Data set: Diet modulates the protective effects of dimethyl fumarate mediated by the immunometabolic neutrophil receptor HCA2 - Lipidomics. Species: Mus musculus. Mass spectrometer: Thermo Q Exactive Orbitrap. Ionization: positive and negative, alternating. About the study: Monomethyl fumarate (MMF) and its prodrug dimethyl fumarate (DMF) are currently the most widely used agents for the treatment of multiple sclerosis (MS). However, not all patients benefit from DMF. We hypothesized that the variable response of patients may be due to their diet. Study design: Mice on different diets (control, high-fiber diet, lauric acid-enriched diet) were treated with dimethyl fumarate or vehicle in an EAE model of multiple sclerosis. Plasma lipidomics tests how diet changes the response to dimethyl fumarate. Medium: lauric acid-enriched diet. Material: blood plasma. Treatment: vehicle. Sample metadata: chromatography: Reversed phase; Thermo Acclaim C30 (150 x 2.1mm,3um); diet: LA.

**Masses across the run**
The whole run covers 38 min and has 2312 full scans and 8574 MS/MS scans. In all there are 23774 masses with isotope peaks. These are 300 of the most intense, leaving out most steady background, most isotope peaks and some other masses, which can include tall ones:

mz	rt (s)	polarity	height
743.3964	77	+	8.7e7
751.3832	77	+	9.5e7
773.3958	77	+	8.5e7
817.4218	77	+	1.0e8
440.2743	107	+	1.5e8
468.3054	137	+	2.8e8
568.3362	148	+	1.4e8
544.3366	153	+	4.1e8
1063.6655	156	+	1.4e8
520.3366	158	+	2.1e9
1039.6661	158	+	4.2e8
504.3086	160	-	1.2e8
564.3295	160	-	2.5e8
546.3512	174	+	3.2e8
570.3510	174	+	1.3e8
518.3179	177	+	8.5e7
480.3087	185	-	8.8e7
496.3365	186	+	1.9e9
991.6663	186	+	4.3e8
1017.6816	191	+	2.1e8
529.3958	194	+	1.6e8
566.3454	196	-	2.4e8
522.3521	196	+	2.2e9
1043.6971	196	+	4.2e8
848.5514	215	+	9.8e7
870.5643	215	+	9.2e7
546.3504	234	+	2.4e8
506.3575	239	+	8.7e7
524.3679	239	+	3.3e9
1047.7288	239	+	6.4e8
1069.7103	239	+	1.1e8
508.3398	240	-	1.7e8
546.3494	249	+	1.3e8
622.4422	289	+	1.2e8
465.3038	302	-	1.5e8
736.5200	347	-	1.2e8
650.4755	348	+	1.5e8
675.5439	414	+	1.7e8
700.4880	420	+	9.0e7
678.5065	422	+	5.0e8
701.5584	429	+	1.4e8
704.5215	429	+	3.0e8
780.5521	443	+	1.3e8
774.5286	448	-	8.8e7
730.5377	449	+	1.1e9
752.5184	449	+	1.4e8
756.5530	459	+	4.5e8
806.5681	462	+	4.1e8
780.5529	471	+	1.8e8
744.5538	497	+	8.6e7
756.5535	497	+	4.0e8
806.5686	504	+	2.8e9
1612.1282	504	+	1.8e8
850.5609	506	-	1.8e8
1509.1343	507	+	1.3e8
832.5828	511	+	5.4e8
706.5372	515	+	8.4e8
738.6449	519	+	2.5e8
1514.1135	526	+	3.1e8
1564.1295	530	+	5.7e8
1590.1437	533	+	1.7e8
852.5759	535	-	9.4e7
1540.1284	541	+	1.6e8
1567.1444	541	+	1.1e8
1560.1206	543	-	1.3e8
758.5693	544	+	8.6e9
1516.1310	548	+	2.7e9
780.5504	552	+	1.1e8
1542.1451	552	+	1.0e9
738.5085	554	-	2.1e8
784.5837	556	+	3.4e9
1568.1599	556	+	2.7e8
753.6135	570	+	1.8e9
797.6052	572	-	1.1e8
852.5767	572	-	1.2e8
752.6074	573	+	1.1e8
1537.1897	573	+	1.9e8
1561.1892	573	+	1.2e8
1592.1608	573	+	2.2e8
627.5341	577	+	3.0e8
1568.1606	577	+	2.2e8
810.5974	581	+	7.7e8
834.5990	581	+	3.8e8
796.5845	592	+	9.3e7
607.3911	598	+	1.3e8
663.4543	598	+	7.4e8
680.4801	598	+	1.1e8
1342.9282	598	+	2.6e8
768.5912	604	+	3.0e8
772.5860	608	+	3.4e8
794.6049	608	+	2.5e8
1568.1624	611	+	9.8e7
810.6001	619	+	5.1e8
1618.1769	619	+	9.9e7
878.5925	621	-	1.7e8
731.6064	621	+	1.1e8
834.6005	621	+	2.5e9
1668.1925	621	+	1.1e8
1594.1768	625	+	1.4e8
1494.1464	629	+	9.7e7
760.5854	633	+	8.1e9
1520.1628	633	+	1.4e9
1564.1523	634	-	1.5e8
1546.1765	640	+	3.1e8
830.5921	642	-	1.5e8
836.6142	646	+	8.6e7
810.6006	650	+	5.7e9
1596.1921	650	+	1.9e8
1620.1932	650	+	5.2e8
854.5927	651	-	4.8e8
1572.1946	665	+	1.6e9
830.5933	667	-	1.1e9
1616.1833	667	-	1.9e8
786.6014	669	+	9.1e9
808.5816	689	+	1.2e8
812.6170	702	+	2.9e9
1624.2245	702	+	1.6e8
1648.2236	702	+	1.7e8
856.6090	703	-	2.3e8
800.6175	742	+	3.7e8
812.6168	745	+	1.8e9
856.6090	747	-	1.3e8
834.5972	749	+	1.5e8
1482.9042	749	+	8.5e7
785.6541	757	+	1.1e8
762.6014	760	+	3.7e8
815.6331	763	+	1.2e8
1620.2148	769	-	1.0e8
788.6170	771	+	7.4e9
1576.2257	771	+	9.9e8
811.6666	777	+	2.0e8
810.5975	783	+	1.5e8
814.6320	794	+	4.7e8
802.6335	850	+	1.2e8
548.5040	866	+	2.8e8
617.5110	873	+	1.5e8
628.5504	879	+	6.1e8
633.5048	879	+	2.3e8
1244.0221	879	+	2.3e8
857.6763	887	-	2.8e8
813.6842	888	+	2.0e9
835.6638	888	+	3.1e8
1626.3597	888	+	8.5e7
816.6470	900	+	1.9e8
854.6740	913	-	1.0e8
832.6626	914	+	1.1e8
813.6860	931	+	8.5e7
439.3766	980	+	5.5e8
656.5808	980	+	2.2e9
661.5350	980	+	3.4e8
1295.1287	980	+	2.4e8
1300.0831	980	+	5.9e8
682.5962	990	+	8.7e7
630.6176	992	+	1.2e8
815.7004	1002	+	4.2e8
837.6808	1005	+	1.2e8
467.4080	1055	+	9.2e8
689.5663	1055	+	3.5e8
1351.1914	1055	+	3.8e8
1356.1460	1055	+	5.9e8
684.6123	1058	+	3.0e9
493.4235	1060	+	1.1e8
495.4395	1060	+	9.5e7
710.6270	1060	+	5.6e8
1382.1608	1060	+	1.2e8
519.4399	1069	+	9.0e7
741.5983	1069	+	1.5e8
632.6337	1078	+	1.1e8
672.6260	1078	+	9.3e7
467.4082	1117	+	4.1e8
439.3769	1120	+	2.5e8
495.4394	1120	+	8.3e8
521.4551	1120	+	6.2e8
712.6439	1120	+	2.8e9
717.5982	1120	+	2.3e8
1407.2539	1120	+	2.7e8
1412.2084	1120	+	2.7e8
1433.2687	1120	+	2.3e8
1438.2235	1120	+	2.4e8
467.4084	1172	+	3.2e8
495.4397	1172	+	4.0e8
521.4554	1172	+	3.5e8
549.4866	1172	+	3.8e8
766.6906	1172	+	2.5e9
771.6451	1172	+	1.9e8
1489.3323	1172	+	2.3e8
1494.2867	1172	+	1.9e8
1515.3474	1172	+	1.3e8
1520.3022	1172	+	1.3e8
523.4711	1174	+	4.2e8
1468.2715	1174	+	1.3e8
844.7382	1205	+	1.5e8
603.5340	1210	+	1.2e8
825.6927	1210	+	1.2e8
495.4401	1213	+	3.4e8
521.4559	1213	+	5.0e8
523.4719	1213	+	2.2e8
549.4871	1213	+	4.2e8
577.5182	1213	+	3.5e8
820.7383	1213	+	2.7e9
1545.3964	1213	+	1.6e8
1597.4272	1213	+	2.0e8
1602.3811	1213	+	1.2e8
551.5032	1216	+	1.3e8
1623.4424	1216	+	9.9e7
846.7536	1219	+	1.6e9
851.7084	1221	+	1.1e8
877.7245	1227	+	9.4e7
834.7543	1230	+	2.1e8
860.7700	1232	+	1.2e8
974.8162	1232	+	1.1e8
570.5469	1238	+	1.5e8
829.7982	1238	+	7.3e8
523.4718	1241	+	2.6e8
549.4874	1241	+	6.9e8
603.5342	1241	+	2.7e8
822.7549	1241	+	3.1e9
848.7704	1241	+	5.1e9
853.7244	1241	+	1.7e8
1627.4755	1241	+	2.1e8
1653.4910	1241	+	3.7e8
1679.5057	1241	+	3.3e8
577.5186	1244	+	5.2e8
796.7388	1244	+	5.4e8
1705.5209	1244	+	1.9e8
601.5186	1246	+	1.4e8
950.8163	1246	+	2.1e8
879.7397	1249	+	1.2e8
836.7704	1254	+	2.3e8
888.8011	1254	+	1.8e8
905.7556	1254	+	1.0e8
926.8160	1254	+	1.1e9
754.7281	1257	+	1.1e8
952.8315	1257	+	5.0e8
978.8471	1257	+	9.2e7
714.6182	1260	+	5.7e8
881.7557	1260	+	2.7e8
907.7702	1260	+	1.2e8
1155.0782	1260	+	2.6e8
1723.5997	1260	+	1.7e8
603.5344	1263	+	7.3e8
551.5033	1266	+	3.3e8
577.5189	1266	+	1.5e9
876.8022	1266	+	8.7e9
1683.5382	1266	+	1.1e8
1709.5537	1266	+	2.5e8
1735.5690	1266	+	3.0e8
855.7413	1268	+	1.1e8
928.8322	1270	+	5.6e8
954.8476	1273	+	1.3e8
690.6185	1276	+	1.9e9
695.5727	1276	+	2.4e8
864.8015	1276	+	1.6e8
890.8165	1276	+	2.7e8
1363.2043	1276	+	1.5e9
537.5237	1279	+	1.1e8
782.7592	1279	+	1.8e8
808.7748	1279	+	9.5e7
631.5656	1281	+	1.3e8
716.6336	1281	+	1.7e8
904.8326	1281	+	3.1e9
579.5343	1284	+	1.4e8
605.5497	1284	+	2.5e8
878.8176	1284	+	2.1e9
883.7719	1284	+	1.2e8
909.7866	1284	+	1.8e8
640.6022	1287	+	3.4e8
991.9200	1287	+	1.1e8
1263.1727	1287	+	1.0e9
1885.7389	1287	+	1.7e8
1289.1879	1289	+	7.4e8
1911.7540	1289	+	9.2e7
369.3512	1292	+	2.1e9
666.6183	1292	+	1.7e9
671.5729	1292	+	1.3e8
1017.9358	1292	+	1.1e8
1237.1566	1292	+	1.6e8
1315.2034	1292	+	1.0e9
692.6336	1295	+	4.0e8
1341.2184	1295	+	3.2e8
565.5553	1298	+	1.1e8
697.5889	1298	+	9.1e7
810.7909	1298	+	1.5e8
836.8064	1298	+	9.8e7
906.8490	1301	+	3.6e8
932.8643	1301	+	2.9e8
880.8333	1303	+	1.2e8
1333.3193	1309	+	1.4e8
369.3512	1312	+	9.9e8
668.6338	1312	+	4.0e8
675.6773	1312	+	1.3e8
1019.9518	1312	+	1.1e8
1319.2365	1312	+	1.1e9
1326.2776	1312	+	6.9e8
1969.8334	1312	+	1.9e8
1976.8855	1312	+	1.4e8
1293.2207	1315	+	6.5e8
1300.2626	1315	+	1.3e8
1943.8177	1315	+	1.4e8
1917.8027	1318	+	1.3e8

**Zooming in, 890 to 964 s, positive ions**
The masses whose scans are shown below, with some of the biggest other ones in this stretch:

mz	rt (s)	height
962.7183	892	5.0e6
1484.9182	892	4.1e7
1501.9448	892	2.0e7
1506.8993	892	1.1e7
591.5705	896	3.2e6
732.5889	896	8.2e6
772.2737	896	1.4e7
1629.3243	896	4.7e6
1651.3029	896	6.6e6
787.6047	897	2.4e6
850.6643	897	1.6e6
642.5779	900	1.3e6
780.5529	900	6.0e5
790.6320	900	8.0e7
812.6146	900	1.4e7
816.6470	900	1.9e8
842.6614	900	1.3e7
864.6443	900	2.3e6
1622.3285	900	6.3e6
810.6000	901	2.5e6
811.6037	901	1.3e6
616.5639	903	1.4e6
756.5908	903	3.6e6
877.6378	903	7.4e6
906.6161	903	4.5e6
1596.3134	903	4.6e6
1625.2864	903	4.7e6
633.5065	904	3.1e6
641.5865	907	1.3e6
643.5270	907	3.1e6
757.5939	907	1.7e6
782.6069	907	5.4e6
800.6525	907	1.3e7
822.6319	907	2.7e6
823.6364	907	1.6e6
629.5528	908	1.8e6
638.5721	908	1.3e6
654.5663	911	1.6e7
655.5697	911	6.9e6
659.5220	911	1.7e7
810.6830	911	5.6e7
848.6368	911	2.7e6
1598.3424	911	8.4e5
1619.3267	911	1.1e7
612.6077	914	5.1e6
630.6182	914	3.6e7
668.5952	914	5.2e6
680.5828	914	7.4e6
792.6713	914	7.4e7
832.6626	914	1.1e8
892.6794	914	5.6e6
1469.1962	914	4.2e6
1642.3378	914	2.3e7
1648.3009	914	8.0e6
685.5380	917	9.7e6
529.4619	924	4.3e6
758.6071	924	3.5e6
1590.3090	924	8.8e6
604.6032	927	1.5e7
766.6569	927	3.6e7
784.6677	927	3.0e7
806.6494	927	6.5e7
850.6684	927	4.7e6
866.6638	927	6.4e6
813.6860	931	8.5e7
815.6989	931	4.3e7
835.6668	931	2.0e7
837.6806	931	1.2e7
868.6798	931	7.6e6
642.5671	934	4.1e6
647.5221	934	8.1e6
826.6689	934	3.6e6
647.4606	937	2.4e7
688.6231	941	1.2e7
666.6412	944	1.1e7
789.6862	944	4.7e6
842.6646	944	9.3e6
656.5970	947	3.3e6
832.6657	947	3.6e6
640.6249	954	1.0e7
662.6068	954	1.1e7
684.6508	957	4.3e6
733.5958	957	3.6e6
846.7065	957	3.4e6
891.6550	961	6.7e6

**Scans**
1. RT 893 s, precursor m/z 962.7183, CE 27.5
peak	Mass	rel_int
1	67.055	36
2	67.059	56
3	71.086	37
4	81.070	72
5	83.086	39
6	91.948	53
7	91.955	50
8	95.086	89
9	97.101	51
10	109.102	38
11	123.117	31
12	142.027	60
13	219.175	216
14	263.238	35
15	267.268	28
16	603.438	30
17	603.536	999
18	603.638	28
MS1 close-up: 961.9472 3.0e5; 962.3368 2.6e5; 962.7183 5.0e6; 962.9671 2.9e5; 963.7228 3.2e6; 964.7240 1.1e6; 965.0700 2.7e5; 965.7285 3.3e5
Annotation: Fragments with one fitting formula: 97.101 C7H13+, 95.086 C7H11+, 81.070 C6H9+.

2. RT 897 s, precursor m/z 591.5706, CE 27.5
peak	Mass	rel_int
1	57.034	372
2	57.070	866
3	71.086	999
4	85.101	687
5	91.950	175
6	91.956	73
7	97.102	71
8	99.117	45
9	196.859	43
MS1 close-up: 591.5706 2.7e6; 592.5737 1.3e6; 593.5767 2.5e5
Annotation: Formula candidates: C39H75O3+ 0.82. Under C39H75O3+: assigned ions: 99.117 C7H15+, 97.102 C7H13+, 85.101 C6H13+, 71.086 C5H11+, 57.070 C4H9+, 57.034 C3H5O+.

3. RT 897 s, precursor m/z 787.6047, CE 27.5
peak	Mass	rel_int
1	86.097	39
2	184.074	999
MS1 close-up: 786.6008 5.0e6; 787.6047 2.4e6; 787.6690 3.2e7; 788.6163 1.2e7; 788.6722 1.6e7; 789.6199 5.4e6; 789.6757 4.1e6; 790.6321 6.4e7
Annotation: Ion formula C44H85NO8P+; adduct and structure open. Confidence 0.97. Likely class: Glycerophospholipids. The selected precursor is its M+1 isotope peak. The spectrum may be mixed.

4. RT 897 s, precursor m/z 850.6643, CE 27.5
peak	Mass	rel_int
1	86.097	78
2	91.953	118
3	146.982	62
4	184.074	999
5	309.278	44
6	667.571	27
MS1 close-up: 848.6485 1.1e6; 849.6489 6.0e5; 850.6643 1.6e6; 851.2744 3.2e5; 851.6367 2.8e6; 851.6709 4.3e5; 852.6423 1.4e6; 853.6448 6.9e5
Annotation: Likely the lipid PC O-42:5 (C50H92NO7P, [M+H]+). Confidence 0.86.
Peak assignments: 309.278 C20H37O2+; 184.074 C5H15NO4P+; 86.097 C5H12N+

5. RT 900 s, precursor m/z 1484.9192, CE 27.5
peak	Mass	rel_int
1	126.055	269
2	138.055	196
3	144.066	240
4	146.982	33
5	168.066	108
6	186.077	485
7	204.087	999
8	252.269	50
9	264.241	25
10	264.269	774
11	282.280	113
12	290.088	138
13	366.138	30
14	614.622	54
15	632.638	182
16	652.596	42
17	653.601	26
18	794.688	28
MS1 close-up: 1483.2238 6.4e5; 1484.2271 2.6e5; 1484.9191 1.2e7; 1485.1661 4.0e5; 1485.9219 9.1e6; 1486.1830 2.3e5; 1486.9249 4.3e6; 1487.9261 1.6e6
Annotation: [M+H]+ of C73H133N3O27; a weak lead is CCCCCCCCCCCCCC=CC(O)C(COC1OC(CO)C(OC2OC(CO)C(OC3OC(CO)C(O)C(O)C3NC(C)=O)C(OC3(C(=O)O)CC(O)C(NC(=O)CO)C(C(O)C(O)CO)O3)C2O)C(O)C1O)NC(=O)CCCCCCCCCCCCCCCCCCCCCCC or something close to it. Confidence 0.56. Likely class: Sphingolipids.
Peak assignments: 290.088 C11H16NO8+; 282.280 C18H36NO+; 264.269 C18H34N+; 252.269 C17H34N+; 204.087 C8H14NO5+; 186.077 C8H12NO4+; 168.066 C8H10NO3+; 144.066 C6H10NO3+; 138.055 C7H8NO2+; 126.055 C6H8NO2+

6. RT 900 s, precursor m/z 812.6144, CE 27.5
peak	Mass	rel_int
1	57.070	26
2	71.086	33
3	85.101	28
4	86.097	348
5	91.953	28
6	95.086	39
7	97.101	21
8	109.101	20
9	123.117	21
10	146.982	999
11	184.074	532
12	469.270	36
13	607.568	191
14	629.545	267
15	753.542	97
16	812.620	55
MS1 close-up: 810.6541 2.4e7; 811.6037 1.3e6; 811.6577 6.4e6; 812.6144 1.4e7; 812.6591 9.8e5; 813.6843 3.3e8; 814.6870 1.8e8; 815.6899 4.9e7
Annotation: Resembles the [M+Na]+ spectrum of PC 34:1 (m/z 782.5670); the precursor differs by +C2H6. So [M+Na]+ of C44H88NO8P. The link is tentative.
Peak assignments: 812.620 C44H88NNaO8P+ (precursor); 753.542 C41H79NaO8P+ (C3H9N lost); 146.982 C2H5NaO4P+; 123.117 C9H15+; 109.101 C8H13+; 97.101 C7H13+; 95.086 C7H11+; 86.097 C5H12N+; 71.086 C5H11+

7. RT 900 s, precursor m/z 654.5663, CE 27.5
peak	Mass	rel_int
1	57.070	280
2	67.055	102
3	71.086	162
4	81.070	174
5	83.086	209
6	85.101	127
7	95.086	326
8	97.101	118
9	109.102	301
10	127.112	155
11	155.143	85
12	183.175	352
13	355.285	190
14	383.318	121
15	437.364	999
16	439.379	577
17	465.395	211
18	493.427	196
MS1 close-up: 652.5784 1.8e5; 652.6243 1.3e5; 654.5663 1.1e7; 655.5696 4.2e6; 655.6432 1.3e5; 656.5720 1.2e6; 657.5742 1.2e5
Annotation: Lipid: TG 36:1 (C39H72O6, [M+NH4]+).
Peak assignments: 493.427 C31H57O4+; 465.395 C29H53O4+; 439.379 C27H51O4+; 437.364 C27H49O4+; 383.318 C23H43O4+; 355.285 C21H39O4+; 183.175 C12H23O+; 155.143 C10H19O+; 127.112 C8H15O+; 109.102 C8H13+; 97.101 C7H13+; 95.086 C7H11+; 85.101 C6H13+; 83.086 C6H11+; 81.070 C6H9+; 71.086 C5H11+; 67.055 C5H7+; 57.070 C4H9+

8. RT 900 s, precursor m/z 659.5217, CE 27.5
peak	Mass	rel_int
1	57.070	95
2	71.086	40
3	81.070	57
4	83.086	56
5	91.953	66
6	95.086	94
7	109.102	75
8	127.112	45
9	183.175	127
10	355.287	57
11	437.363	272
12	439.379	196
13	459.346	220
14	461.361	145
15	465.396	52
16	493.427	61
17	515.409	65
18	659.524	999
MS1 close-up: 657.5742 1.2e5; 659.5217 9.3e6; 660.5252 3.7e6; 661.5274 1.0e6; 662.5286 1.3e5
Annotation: Appears at about the same time as scan 7, and together they fit one molecule, C39H72O6, as [M+NH4]+ there and [M+Na]+ here. That would make the ion C39H72NaO6+.
Peak assignments: 659.524 C39H72NaO6+ (precursor); 515.409 C31H56NaO4+; 459.346 C27H48NaO4+; 355.287 C21H39O4+; 183.175 C12H23O+; 127.112 C8H15O+; 109.102 C8H13+; 95.086 C7H11+; 83.086 C6H11+; 81.070 C6H9+; 71.086 C5H11+; 57.070 C4H9+

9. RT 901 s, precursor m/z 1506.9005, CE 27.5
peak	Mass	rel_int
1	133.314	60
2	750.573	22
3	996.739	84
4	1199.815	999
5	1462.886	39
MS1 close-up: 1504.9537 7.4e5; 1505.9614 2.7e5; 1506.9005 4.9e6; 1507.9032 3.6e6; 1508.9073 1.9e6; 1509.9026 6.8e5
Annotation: Appears at about the same time as scan 5, and together they fit one molecule, C73H133N3O27, as [M+H]+ there and [M+Na]+ here. The ion is then C73H133N3NaO27+.
Ranked candidates for C73H133N3O27 [M+Na]+: CCCCCCCCCCCCCC=CC(O)C(COC1OC(CO)C(OC2OC(CO)C(OC3OC(CO)C(O)C(O)C3NC(C)=O)C(OC3(C(=O)O)CC(O)C(NC(=O)CO)C(C(O)C(O)CO)O3)C2O)C(O)C1O)NC(=O)CCCCCCCCCCCCCCCCCCCCCCC (0.15); something else (0.85)

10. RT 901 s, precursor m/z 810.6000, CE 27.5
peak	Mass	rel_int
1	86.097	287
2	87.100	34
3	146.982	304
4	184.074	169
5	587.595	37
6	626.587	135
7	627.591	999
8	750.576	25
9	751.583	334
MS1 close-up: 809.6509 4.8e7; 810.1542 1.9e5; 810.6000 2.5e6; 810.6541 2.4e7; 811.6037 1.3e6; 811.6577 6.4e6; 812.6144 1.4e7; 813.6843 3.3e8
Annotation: Likely the lipid PC 36:1 (C44H86NO8P, [M+Na]+). Another ion of the same compound would help confirm this. Confidence 0.87. The spectrum may be mixed.
Peak assignments: 146.982 C2H5NaO4P+; 86.097 C5H12N+

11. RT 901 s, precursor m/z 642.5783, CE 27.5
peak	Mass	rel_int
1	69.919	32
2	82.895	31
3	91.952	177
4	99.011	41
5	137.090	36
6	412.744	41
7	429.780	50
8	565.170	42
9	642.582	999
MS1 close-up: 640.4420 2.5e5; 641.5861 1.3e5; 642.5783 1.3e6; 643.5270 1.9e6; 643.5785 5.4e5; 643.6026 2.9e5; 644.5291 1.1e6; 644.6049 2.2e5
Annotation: Likely inorganic or metal-containing ion. Confidence 0.65.

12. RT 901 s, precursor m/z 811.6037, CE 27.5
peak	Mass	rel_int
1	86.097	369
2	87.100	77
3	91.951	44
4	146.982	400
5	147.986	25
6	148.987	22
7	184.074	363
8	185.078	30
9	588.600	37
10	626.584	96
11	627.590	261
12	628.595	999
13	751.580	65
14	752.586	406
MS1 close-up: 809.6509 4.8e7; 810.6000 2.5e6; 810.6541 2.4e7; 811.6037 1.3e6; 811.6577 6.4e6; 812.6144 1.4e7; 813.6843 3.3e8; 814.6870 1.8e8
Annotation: Likely the lipid PC 38:4 (C46H84NO8P, [M+H]+). The selected precursor is its M+1 isotope peak. Confidence 0.81. The spectrum may be mixed.

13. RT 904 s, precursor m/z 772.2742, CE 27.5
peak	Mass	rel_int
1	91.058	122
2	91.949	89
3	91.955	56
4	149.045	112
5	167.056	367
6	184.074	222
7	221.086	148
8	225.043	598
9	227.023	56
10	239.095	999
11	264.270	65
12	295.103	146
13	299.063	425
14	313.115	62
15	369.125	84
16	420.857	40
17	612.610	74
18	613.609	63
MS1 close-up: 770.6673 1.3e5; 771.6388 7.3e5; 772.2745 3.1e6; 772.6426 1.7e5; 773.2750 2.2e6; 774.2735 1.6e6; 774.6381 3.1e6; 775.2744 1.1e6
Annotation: Likely siloxane background ion. Confidence 0.95.

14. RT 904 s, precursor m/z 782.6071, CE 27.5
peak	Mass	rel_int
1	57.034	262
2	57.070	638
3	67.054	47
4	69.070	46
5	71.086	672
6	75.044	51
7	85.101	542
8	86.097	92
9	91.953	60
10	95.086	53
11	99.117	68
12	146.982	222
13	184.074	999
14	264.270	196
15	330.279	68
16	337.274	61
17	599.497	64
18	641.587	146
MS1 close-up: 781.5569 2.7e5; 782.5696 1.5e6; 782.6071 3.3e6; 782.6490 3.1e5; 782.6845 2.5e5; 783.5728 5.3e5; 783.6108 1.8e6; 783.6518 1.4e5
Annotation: Neutral losses: C2H8NO4P to 641.587. Fragments with one fitting formula: 99.117 C7H15+, 95.086 C7H11+, 86.097 C5H12N+, 85.101 C6H13+, 75.044 C3H7O2+, 71.086 C5H11+, 57.070 C4H9+, 57.034 C3H5O+.

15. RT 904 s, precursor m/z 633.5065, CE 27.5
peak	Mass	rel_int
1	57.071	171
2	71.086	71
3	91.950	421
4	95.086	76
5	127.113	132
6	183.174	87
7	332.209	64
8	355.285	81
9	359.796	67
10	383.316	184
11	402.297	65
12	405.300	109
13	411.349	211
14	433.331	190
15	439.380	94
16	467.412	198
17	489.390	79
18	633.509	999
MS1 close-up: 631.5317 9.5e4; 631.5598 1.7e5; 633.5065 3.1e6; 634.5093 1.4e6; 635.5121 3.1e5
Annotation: Best ion formula, uncertain: C37H70NaO6+. Confidence 0.72.
Peak assignments: 633.509 C37H70NaO6+ (precursor); 489.390 C29H54NaO4+; 433.331 C25H46NaO4+; 411.349 C25H47O4+; 405.300 C23H42NaO4+; 183.174 C12H23O+; 127.113 C8H15O+; 95.086 C7H11+; 71.086 C5H11+; 57.071 C4H9+

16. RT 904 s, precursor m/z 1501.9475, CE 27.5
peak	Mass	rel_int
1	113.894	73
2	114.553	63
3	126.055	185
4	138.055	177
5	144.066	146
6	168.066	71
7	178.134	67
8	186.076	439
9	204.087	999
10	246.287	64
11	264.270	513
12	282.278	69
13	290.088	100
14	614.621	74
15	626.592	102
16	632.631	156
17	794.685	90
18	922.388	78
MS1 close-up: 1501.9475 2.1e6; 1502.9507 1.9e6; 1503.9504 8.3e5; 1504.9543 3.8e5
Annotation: Comes out with scan 5, and the two masses fit one molecule, C73H133N3O27, as [M+H]+ there and [M+NH4]+ here. That would make the ion C73H137N4O27+.
Peak assignments: 290.088 C11H16NO8+; 264.270 C18H34N+; 204.087 C8H14NO5+; 186.076 C8H12NO4+; 178.134 C10H16N3+; 168.066 C8H10NO3+; 144.066 C6H10NO3+; 138.055 C7H8NO2+; 126.055 C6H8NO2+

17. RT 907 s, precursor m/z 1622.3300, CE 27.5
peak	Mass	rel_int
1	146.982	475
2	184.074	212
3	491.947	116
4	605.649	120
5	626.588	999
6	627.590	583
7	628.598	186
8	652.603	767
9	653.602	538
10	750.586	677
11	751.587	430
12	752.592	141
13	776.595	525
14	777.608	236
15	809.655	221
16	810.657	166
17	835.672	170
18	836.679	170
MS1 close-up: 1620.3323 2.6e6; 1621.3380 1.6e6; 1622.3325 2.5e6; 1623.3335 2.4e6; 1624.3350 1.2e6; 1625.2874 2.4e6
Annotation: Best ion formula, uncertain: C94H183N4O12P2+. Another ion of the same compound would help confirm this. Much of the strong signal is not assigned to this ion.

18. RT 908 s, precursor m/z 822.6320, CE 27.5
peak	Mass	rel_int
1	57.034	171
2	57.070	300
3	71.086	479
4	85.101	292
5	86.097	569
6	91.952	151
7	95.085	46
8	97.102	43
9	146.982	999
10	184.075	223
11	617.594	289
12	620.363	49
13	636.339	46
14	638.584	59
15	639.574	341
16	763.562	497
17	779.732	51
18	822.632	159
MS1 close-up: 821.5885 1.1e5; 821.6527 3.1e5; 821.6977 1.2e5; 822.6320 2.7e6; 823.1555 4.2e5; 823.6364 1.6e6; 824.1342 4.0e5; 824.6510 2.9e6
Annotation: Tentatively the lipid PC O-38:2 (C46H90NO7P, [M+Na]+). Confidence 0.65.
Peak assignments: 822.632 C46H90NNaO7P+ (precursor); 763.562 C43H81NaO7P+ (C3H9N lost); 146.982 C2H5NaO4P+; 97.102 C7H13+; 95.085 C7H11+; 86.097 C5H12N+; 85.101 C6H13+; 71.086 C5H11+; 57.070 C4H9+; 57.034 C3H5O+

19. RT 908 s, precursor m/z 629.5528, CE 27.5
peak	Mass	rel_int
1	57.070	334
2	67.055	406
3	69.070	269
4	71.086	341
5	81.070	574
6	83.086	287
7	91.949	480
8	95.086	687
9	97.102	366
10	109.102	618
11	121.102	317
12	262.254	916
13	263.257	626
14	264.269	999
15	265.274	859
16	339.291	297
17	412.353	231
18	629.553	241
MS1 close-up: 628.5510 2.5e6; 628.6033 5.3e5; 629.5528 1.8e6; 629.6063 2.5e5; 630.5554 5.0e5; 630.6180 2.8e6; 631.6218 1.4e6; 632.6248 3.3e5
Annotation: Best ion formula, uncertain: C41H73O4+. This scan alone may not settle the call. Confidence 0.72.
Peak assignments: 629.553 C41H73O4+ (precursor); 339.291 C21H39O3+; 121.102 C9H13+; 109.102 C8H13+; 97.102 C7H13+; 95.086 C7H11+; 83.086 C6H11+; 81.070 C6H9+; 71.086 C5H11+; 69.070 C5H9+; 67.055 C5H7+; 57.070 C4H9+

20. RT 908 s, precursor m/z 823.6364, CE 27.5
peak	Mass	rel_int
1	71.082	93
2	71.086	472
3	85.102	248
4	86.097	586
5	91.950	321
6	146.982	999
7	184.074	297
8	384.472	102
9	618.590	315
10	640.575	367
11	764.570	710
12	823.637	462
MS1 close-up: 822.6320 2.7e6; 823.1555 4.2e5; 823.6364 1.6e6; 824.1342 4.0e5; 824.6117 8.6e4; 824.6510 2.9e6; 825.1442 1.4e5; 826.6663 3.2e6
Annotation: Tentatively the lipid PC O-38:2 (C46H90NO7P, [M+Na]+). The selected precursor is its M+1 isotope peak. Confidence 0.61.

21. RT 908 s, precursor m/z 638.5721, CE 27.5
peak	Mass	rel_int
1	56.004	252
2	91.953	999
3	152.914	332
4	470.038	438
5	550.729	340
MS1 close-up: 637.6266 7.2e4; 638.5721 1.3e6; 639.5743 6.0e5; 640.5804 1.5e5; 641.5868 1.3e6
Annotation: Likely inorganic or metal-containing ion. Confidence 0.65.

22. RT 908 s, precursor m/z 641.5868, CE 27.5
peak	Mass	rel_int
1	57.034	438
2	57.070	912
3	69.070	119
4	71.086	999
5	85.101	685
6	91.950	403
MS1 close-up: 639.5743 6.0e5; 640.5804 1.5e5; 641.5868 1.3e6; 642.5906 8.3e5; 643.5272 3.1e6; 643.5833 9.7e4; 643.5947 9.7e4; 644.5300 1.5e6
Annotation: Formula candidates: C43H77O3+ 0.82. If right, neutral C43H76O3, [M+H]+. Under C43H77O3+: peaks explained: 85.101 C6H13+, 71.086 C5H11+, 69.070 C5H9+, 57.070 C4H9+, 57.034 C3H5O+.

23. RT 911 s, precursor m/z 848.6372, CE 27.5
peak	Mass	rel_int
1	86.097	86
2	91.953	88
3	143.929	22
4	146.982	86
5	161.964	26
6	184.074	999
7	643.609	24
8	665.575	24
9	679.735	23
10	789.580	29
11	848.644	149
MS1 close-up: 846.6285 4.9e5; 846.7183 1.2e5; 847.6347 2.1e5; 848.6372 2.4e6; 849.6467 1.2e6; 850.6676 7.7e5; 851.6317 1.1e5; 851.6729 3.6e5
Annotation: Best ion formula, uncertain: C48H90NNaO7P+. The selected precursor is its M+2 isotope peak. Confidence 0.69.

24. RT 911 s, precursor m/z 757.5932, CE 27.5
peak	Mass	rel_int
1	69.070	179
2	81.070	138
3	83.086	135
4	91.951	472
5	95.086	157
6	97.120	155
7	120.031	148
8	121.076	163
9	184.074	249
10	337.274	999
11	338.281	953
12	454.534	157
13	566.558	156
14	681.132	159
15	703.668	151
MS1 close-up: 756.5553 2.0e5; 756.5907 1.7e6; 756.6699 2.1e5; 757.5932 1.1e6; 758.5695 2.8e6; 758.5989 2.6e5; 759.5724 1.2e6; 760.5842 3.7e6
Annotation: Best ion formula, uncertain: C43H83NO7P+. The selected precursor is its M+1 isotope peak. Confidence 0.56.

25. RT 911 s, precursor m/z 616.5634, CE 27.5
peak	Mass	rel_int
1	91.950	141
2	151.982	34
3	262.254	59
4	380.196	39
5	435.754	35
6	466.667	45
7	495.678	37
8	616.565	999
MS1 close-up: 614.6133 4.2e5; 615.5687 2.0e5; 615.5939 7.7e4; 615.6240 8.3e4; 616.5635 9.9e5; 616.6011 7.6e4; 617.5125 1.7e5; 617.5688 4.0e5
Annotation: Likely inorganic or metal-containing ion. Confidence 0.65.

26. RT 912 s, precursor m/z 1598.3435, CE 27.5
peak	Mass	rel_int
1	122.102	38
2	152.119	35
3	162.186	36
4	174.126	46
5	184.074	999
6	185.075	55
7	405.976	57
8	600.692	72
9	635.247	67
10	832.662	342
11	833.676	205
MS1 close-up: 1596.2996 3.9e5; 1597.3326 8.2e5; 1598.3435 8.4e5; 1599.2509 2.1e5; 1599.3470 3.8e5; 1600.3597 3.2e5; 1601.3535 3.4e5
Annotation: Tentatively the lipid SM 41:2;O2 (C46H91N2O6P, [2M+H]+). Another ion of the same compound would help confirm this. Confidence 0.64.
Peak assignments: 184.074 C5H15NO4P+

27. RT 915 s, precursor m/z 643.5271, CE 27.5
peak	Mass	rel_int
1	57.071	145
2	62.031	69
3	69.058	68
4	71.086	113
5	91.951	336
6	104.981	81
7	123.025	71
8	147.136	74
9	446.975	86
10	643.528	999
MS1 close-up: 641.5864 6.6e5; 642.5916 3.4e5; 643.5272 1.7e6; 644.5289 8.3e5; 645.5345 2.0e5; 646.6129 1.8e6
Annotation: Best ion formula, uncertain: C39H72NaO5+. Another ion of the same compound would help confirm this.

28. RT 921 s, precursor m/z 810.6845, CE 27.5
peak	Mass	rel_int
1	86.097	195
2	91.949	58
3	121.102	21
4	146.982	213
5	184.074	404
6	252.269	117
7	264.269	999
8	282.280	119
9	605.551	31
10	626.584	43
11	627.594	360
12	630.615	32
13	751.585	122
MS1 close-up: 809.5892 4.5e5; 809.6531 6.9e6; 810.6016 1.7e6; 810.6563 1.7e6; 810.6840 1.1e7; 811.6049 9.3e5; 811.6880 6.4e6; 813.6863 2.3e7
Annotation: The fragments point to hexosylceramide: HexCer 18:1;O2/24:1, C48H91NO8, [M+H]+. Double-bond positions are not determined.
Peak assignments: 627.594 C39H79O5+; 282.280 C18H36NO+; 264.269 C18H34N+; 252.269 C17H34N+

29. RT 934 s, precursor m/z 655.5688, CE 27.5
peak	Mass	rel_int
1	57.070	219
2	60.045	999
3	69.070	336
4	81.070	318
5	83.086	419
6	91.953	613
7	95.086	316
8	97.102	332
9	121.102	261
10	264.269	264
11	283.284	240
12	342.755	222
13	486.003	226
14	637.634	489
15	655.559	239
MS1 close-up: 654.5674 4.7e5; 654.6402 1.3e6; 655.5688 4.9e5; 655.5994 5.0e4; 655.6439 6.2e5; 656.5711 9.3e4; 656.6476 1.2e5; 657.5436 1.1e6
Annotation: Fragments with one fitting formula: 121.102 C9H13+, 97.102 C7H13+, 95.086 C7H11+, 83.086 C6H11+, 81.070 C6H9+, 69.070 C5H9+, 60.045 C2H6NO+, 57.070 C4H9+. The spectrum may be mixed.

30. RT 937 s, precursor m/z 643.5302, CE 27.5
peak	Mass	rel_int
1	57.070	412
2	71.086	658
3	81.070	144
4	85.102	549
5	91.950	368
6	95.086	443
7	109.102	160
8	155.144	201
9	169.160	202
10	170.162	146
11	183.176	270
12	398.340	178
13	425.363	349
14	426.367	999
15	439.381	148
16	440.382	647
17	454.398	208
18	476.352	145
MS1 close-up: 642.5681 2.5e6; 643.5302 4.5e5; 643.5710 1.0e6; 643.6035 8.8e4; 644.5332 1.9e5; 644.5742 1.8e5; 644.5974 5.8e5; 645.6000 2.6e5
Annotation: Fragments with one fitting formula: 155.144 C10H19O+, 109.102 C8H13+, 95.086 C7H11+, 85.102 C6H13+, 81.070 C6H9+, 71.086 C5H11+, 57.070 C4H9+. The spectrum may be mixed.

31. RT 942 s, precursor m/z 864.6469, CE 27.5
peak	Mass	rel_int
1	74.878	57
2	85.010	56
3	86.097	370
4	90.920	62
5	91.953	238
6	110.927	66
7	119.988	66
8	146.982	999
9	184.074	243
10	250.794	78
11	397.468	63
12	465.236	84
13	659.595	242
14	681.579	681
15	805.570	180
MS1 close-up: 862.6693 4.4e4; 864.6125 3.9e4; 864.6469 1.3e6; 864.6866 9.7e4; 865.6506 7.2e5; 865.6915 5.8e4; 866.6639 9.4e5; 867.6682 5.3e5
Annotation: Likely formula C48H92NO8P ([M+Na]+, ion C48H92NNaO8P+). Confidence 0.85. Likely class: Glycerophospholipids.
Peak assignments: 805.570 C45H83NaO8P+ (C3H9N lost); 146.982 C2H5NaO4P+; 86.097 C5H12N+

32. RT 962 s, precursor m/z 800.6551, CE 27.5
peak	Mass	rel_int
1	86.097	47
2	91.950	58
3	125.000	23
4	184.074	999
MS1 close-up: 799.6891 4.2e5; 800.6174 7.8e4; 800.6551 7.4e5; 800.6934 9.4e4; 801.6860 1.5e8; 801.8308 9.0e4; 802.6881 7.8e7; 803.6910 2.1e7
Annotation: This mass peaks at the same time as that of scan 18, and together they fit one molecule, C46H90NO7P, as [M+Na]+ there and [M+H]+ here. [M+H]+ of PC O-38:2, C46H90NO7P (rule-based lipid annotation). Only the total of carbons and double bonds is known.
Peak assignments: 184.074 C5H15NO4P+; 86.097 C5H12N+

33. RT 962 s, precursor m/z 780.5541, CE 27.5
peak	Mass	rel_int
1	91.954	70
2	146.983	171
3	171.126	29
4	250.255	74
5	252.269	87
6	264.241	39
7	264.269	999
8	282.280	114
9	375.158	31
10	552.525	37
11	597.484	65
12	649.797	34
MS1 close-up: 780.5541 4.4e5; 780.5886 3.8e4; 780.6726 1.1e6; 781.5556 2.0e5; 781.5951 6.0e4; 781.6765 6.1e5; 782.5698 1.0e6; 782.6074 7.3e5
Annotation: Likely the lipid PC 34:2 (C42H80NO8P, [M+Na]+). Another ion of the same compound would help confirm this. Confidence 0.82. The spectrum may be mixed.
Peak assignments: 282.280 C18H36NO+; 264.269 C18H34N+; 252.269 C17H34N+; 250.255 C17H32N+; 146.983 C2H5NaO4P+

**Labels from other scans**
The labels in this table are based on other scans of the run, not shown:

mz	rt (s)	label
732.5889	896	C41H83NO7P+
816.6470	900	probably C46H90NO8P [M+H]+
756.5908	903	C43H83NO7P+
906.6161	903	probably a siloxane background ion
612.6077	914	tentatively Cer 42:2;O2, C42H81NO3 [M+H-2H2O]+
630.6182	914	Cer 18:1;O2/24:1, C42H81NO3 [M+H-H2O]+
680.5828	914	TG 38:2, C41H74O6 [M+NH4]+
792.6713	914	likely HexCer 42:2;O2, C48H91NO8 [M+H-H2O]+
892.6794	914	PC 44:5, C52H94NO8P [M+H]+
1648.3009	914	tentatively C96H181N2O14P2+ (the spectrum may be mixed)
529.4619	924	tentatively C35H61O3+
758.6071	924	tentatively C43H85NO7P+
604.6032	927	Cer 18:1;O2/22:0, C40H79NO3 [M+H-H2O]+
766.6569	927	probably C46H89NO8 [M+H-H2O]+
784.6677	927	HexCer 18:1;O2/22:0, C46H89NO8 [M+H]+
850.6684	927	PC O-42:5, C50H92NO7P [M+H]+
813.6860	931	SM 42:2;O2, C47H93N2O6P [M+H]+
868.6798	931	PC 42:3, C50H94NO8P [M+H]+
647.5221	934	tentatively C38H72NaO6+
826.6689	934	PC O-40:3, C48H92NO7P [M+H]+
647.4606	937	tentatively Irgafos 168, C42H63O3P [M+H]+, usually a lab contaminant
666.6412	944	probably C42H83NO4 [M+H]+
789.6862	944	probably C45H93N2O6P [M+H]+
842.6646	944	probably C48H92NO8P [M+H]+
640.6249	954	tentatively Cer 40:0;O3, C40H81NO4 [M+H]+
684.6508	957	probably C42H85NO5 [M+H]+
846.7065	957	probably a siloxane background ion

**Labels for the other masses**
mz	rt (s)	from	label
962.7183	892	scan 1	unassigned
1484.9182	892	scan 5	tentatively CCCCCCCCCCCCCC=CC(O)C(COC1OC(CO)C(OC2OC(CO)C(OC3OC(CO)C(O)C(O)C3NC(C)=O)C(OC3(C(=O)O)CC(O)C(NC(=O)CO)C(C(O)C(O)CO)O3)C2O)C(O)C1O)NC(=O)CCCCCCCCCCCCCCCCCCCCCCC or an isomer, C73H133N3O27 [M+H]+
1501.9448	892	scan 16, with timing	probably [M+NH4]+ of the molecule that gives 1484.9182 (C73H133N3O27)
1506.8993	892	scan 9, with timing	probably [M+Na]+ of the molecule that gives 1484.9182 (C73H133N3O27)
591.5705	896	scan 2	unassigned
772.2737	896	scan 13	probably a siloxane background ion
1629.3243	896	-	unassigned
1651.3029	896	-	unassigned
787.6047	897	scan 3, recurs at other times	perhaps an isotope peak of C44H85NO8P+ (perhaps background, or a peak's tail)
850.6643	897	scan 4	likely PC O-42:5, C50H92NO7P [M+H]+
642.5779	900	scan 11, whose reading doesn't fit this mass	unassigned
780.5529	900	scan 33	likely PC 34:2, C42H80NO8P [M+Na]+ (the spectrum may be mixed)
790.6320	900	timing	probably [M+H]+ of the molecule that gives 812.6146 (C44H88NO8P)
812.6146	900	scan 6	probably C44H88NO8P [M+Na]+
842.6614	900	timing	probably [M+H]+ of the molecule that gives 864.6443 (C48H92NO8P)
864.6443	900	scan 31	probably C48H92NO8P [M+Na]+
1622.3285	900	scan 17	tentatively C94H183N4O12P2+ (the spectrum may be mixed)
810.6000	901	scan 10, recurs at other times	likely PC 36:1, C44H86NO8P [M+Na]+ (the spectrum may be mixed) (perhaps background, or a peak's tail)
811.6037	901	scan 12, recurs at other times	perhaps an isotope peak of C46H85NO8P+ (perhaps background, or a peak's tail)
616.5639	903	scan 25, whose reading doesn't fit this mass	unassigned
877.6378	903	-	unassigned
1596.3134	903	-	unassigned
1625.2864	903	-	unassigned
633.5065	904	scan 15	tentatively C37H70NaO6+
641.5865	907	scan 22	unassigned
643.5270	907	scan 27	tentatively C39H72NaO5+
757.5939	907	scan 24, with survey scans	probably an isotope peak of 756.5908
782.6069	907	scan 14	unassigned
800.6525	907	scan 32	PC O-38:2, C46H90NO7P [M+H]+
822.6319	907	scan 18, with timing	probably [M+Na]+ of the molecule that gives 800.6525 (PC O-38:2)
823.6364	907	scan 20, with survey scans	probably an isotope peak of 822.6319
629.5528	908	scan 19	tentatively C41H73O4+
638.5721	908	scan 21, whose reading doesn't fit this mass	unassigned
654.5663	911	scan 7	TG 36:1, C39H72O6 [M+NH4]+
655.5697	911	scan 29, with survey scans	probably an isotope peak of 654.5663
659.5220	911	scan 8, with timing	probably [M+Na]+ of the molecule that gives 654.5663 (TG 36:1)
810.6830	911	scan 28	HexCer 18:1;O2/24:1, C48H91NO8 [M+H]+
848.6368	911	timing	probably [M+K]+ of the molecule that gives 810.6830 (HexCer 18:1;O2/24:1)
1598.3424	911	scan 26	tentatively SM 41:2;O2, C46H91N2O6P [2M+H]+
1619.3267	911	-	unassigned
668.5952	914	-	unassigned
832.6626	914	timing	probably [M+Na]+ of the molecule that gives 792.6713 (likely HexCer 42:2;O2)
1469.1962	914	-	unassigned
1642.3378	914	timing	probably [2M+Na]+ of the molecule that gives 792.6713 (likely HexCer 42:2;O2)
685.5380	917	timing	probably [M+Na]+ of the molecule that gives 680.5828 (TG 38:2)
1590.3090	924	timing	probably [2M+Na]+ of the molecule that gives 784.6677 (HexCer 18:1;O2/22:0)
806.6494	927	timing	probably [M+Na]+ of the molecule that gives 784.6677 (HexCer 18:1;O2/22:0)
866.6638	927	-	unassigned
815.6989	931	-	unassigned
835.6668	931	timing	probably [M+Na]+ of the molecule that gives 813.6860 (SM 42:2;O2)
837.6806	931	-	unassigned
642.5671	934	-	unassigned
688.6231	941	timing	probably [M+Na]+ of the molecule that gives 666.6412 (C42H83NO4)
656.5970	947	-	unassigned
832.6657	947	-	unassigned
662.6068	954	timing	probably [M+Na]+ of the molecule that gives 640.6249 (tentatively Cer 40:0;O3)
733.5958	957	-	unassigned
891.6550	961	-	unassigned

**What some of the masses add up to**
- At 892 s, 3 masses probably come from one molecule, tentatively CCCCCCCCCCCCCC=CC(O)C(COC1OC(CO)C(OC2OC(CO)C(OC3OC(CO)C(O)C(O)C3NC(C)=O)C(OC3(C(=O)O)CC(O)C(NC(=O)CO)C(C(O)C(O)CO)O3)C2O)C(O)C1O)NC(=O)CCCCCCCCCCCCCCCCCCCCCCC or an isomer (C73H133N3O27): 1484.9182 [M+H]+, 1506.8993 [M+Na]+ and 1501.9448 [M+NH4]+.
- At 900 s, 2 masses probably come from one molecule, C44H88NO8P: 812.6146 [M+Na]+ and 790.6320 [M+H]+.
- At 900 s, 2 masses probably come from one molecule, C48H92NO8P: 864.6443 [M+Na]+ and 842.6614 [M+H]+.
- At 907 s, 2 masses probably come from one molecule, PC O-38:2 (C46H90NO7P): 800.6525 [M+H]+ and 822.6319 [M+Na]+.
- At 911 s, 2 masses probably come from one molecule, HexCer 18:1;O2/24:1 (C48H91NO8): 810.6830 [M+H]+ and 848.6368 [M+K]+.
- At 911 s, 2 masses probably come from one molecule, TG 36:1 (C39H72O6): 654.5663 [M+NH4]+ and 659.5220 [M+Na]+.
- At 914 s, 2 masses probably come from one molecule, TG 38:2 (C41H74O6): 680.5828 [M+NH4]+ and 685.5380 [M+Na]+.
- At 914 s, 3 masses probably come from one molecule, likely HexCer 42:2;O2 (C48H91NO8): 792.6713 [M+H-H2O]+, 832.6626 [M+Na]+ and 1642.3378 [2M+Na]+.
- At 927 s, 3 masses probably come from one molecule, HexCer 18:1;O2/22:0 (C46H89NO8): 784.6677 [M+H]+, 806.6494 [M+Na]+ and 1590.3090 [2M+Na]+.
- At 931 s, 2 masses probably come from one molecule, SM 42:2;O2 (C47H93N2O6P): 813.6860 [M+H]+ and 835.6668 [M+Na]+.
- At 944 s, 2 masses probably come from one molecule, C42H83NO4: 666.6412 [M+H]+ and 688.6231 [M+Na]+.
- At 954 s, 2 masses probably come from one molecule, tentatively Cer 40:0;O3 (C40H81NO4): 640.6249 [M+H]+ and 662.6068 [M+Na]+.